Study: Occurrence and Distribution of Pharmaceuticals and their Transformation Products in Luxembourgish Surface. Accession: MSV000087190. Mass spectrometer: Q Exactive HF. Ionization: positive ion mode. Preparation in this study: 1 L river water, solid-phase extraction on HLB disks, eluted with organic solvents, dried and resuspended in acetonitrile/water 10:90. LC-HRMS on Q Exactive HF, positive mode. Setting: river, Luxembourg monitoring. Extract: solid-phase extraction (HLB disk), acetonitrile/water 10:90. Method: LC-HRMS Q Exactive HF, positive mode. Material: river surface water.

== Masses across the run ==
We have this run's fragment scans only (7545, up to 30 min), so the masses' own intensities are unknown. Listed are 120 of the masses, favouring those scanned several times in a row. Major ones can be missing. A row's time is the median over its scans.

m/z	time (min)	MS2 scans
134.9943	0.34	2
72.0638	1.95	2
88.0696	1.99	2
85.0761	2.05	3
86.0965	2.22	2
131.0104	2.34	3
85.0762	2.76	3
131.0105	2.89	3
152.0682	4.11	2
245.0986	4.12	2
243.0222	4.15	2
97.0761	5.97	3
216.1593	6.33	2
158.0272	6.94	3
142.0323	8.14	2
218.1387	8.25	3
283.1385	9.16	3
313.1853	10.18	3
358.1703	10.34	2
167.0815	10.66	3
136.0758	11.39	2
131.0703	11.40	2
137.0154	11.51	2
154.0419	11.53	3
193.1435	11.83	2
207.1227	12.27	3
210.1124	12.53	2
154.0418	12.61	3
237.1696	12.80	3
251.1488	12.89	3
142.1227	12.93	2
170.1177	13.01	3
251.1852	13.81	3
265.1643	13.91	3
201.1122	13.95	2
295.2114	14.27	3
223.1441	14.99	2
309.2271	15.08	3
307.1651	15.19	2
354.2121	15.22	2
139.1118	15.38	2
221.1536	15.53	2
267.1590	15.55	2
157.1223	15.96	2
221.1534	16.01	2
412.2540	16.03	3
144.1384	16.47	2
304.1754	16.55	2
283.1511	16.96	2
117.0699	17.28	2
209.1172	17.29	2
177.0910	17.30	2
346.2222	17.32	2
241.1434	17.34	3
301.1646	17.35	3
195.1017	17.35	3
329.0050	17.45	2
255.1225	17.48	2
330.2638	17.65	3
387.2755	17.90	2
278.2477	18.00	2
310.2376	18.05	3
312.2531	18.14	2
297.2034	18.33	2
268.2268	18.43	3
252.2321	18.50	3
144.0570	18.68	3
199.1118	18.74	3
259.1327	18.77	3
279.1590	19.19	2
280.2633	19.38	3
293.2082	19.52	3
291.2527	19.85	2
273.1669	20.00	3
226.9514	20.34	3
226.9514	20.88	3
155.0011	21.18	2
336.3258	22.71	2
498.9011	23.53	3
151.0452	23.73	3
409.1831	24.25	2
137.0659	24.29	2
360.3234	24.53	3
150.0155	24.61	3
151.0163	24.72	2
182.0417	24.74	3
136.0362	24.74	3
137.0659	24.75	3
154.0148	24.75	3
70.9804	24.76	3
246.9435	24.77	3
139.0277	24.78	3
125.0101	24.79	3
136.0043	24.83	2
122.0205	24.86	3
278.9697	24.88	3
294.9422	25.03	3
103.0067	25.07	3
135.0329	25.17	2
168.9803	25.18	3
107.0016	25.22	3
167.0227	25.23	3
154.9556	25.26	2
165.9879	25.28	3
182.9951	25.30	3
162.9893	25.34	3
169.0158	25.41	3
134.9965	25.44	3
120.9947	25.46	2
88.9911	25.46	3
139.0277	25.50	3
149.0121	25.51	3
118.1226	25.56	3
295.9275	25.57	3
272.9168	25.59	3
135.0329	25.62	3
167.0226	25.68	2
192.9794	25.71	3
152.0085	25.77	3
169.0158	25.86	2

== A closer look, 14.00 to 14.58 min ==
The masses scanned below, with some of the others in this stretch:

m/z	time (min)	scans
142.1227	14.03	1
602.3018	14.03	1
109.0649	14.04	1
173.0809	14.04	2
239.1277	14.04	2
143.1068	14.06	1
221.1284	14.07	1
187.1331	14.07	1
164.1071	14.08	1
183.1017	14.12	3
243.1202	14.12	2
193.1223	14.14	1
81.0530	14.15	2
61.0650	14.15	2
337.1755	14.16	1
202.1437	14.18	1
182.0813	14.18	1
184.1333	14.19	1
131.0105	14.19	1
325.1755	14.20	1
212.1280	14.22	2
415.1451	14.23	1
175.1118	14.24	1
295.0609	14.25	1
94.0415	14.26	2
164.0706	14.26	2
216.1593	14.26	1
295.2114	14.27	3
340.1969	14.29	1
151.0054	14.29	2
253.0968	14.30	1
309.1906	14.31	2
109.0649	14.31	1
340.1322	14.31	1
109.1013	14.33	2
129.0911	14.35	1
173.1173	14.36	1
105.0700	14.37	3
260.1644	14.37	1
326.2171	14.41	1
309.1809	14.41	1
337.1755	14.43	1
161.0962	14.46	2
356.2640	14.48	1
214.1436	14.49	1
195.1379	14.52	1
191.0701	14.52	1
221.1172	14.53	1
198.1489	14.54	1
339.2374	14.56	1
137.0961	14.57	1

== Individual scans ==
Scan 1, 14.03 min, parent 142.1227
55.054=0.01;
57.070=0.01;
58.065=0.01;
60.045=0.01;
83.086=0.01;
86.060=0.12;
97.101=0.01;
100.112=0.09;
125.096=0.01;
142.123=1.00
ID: Assigned ions: 100.112 C6H14N+, 86.060 C4H8NO+, 83.086 C6H11+, 57.070 C4H9+. Composition C8H16NO+; not identified further. (p = 1.00)

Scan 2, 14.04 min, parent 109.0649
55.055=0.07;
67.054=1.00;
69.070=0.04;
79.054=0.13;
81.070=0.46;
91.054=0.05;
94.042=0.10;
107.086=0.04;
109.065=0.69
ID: Assigned product ions: 81.070 C6H9+, 79.054 C6H7+, 67.054 C5H7+, 55.055 C4H7+. Composition C7H9O+; not identified further. (p = 1.00)

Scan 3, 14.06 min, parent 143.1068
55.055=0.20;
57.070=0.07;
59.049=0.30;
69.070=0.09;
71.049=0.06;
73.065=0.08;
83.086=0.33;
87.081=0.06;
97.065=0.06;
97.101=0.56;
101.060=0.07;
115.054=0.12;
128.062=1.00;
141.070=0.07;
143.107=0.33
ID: Fragment formulas: 97.101 C7H13+, 83.086 C6H11+, 59.049 C3H7O+, 55.055 C4H7+. Ion C8H15O2+, likely [M+H]+ of C8H14O2; structure open. (p = 0.73)

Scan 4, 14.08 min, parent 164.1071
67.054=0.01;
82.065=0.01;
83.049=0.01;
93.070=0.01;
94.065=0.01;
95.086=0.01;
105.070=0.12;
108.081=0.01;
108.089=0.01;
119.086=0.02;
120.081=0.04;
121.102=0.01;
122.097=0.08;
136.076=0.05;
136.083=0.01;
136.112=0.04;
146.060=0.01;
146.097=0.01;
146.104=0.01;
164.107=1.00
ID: Assigned product ions: 136.112 C9H14N+, 136.076 C8H10NO+, 122.097 C8H12N+, 120.081 C8H10N+, 119.086 C9H11+, 105.070 C8H9+. Composition C10H14NO+; not identified further. (p = 1.00)

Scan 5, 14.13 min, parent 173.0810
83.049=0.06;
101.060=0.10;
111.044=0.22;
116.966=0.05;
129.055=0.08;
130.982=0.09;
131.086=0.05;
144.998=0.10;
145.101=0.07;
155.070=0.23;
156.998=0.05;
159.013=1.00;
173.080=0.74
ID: Composition C8H13O4+; not identified further. May be an in-source fragment.

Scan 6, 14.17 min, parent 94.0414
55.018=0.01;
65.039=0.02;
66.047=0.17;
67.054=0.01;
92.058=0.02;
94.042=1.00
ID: Neutral losses: CO to 66.047. By mass alone: 65.039 C5H5+.

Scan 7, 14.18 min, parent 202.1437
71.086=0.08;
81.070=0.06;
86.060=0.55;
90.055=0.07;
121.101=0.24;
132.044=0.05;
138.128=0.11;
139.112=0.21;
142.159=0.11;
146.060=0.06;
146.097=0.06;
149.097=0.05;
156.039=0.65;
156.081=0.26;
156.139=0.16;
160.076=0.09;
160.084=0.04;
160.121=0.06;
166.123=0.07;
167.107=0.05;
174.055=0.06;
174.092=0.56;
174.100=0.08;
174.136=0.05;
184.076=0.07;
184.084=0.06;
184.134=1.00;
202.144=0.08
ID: Fragment formulas: 184.134 C10H18NO2+, 139.112 C9H15O+, 121.101 C9H13+, 86.060 C4H8NO+. Ion C10H20NO3+, likely [M+H]+ of C10H19NO3; structure open. (p = 0.94)

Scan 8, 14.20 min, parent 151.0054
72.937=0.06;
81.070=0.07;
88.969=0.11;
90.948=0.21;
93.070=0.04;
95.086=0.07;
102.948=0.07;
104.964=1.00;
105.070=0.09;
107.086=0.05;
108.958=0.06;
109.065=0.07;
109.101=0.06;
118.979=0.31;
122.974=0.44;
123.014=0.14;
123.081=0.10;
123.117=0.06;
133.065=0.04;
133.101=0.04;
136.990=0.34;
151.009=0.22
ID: Reads as inorganic or metal-containing ion. (p = 0.80)

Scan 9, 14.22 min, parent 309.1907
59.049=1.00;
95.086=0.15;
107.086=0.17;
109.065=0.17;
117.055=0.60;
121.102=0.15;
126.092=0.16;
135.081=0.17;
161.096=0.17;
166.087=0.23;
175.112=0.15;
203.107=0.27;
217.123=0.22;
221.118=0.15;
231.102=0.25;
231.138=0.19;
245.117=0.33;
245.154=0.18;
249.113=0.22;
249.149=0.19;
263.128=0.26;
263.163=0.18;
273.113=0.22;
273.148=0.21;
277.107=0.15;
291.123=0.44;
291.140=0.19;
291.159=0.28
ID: Tentative composition C14H29O7+. This scan alone may not settle the call.

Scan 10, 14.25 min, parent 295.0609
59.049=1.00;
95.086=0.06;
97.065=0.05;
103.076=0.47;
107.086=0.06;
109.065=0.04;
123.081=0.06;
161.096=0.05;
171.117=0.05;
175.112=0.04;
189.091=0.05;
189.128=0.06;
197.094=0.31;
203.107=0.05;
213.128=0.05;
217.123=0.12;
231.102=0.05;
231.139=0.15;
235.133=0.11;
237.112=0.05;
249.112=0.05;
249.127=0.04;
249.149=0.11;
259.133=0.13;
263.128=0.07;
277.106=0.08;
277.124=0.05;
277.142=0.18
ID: By mass alone: 59.049 C3H7O+.

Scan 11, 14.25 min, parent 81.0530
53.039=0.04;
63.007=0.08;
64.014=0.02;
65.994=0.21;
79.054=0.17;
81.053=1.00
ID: Tentative composition C5H6N+. The selected precursor is its M+1 isotope peak.

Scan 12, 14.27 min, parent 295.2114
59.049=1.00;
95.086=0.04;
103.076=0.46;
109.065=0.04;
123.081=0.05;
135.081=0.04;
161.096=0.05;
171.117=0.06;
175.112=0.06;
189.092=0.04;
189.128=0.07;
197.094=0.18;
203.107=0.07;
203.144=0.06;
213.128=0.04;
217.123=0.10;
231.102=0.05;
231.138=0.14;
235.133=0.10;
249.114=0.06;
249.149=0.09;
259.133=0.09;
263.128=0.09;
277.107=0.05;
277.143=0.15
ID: Assigned product ions: 161.096 C11H13O+, 123.081 C8H11O+, 103.076 C5H11O2+, 59.049 C3H7O+. Ion C14H31O6+, likely [M+H]+ of C14H30O6; structure open. (p = 0.75)

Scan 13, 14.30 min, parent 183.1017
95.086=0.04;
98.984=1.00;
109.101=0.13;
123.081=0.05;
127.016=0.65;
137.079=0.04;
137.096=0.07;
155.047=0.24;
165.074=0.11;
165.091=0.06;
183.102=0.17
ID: Composition C10H15O3+; not identified further. This scan alone may not settle the call. Some main peaks are unassigned, so the spectrum may be mixed.

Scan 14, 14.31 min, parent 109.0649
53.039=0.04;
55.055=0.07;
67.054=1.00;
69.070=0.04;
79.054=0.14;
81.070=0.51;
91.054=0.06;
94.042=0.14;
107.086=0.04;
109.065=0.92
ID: Ion C7H9O+, likely [M+H]+ of C7H8O; structure open. (p = 0.99)

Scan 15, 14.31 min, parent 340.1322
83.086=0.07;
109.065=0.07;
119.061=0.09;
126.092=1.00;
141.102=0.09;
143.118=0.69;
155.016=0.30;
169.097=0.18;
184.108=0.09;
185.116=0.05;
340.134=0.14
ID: Fragment formulas: 143.118 C7H15N2O+, 126.092 C7H12NO+. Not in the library, but it fragments like Gliclazide (Cc1ccc(S(=O)(=O)NC(=O)NN2CC3CCCC3C2)cc1) offset by +15.9949 = +O. Likely C15H21N3O4S, observed as [M+H]+. Likely change: an extra oxygen (hydroxylated or oxidized form). The formula is firmer than the structure.

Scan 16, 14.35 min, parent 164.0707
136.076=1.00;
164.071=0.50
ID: Composition C9H10NO2+; not identified further. (p = 0.99)

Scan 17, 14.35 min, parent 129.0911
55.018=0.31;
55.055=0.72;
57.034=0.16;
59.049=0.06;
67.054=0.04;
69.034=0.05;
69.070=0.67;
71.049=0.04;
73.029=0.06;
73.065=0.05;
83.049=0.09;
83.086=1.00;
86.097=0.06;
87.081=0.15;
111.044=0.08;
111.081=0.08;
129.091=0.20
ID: Fragments: 83.086 C6H11+, 69.070 C5H9+, 55.055 C4H7+. Ion C7H13O2+, likely [M+H]+ of C7H12O2; structure open. (p = 0.87)

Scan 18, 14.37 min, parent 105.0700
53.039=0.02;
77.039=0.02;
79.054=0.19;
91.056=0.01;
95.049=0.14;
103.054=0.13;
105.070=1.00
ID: Assigned product ions: 79.054 C6H7+, 77.039 C6H5+, 53.039 C4H5+. Composition C8H9+; not identified further.

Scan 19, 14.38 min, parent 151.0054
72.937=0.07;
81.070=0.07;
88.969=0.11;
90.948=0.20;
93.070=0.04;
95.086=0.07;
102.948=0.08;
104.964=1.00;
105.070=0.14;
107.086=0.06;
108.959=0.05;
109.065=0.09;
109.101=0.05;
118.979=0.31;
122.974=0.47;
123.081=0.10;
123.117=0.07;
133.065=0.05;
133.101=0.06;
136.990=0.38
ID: Reads as inorganic or metal-containing ion. (p = 0.80)

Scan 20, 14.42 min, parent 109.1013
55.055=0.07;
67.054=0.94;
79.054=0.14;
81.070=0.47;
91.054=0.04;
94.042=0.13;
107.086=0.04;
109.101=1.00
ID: Fragments: 81.070 C6H9+, 79.054 C6H7+, 67.054 C5H7+, 55.055 C4H7+. Composition C8H13+; not identified further. (p = 1.00)

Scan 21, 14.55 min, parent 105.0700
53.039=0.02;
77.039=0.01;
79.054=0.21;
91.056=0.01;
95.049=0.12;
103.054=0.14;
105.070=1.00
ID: Assigned product ions: 79.054 C6H7+, 77.039 C6H5+, 53.039 C4H5+. Composition C8H9+; not identified further.

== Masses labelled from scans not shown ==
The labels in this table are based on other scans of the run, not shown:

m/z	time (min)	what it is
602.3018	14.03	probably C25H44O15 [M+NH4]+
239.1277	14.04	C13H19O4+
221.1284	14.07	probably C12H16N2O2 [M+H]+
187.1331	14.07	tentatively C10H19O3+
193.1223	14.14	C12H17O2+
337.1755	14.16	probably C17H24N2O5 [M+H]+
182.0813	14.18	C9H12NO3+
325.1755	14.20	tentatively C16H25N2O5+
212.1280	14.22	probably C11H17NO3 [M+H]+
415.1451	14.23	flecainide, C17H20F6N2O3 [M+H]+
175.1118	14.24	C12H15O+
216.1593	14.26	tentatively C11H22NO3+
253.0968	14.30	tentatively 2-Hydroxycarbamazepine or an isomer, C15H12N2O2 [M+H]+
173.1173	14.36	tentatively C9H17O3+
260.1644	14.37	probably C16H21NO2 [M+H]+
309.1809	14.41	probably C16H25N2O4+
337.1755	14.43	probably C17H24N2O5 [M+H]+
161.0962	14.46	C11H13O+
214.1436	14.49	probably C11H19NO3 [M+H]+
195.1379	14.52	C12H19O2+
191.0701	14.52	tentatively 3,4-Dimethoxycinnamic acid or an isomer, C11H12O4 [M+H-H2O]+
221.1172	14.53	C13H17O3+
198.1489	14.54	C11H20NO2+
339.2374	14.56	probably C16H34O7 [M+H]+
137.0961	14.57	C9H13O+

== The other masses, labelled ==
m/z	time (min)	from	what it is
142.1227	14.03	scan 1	C8H16NO+
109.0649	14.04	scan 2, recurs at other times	C7H9O+ (perhaps background, or a peak's tail)
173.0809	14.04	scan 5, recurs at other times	probably C8H13O4+ (perhaps background, or a peak's tail)
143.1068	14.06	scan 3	probably C8H14O2 [M+H]+
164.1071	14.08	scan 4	C10H14NO+
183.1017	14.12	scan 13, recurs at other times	probably C10H15O3+ (the spectrum may be mixed) (perhaps background, or a peak's tail)
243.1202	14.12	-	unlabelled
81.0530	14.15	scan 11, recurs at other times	perhaps an isotope peak of C5H6N+ (perhaps background, or a peak's tail)
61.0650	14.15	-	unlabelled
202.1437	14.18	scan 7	probably C10H19NO3 [M+H]+
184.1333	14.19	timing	probably [M+H-H2O]+ of the molecule that gives 202.1437 (C10H19NO3)
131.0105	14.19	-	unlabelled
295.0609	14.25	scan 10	unlabelled
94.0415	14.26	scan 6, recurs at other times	unlabelled (perhaps background, or a peak's tail)
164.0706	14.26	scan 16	C9H10NO2+
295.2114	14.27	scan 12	probably C14H30O6 [M+H]+
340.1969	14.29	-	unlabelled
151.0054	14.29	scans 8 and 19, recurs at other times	probably an inorganic or metal-containing ion (perhaps background, or a peak's tail)
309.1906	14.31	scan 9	tentatively C14H29O7+
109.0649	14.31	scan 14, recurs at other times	probably C7H8O [M+H]+ (perhaps background, or a peak's tail)
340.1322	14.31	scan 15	probably C15H21N3O4S [M+H]+
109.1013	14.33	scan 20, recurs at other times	C8H13+ (perhaps background, or a peak's tail)
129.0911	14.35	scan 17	probably C7H12O2 [M+H]+
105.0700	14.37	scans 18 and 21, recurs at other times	probably C8H9+ (perhaps background, or a peak's tail)
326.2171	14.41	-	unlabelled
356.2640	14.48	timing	probably [M+NH4]+ of the molecule that gives 339.2374 (C16H34O7)

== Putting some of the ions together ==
- At 14.18 min, 2 masses probably come from one molecule, C10H19NO3: 202.1437 [M+H]+ and 184.1333 [M+H-H2O]+.
- At 14.56 min, 2 masses probably come from one molecule, C16H34O7: 339.2374 [M+H]+ and 356.2640 [M+NH4]+.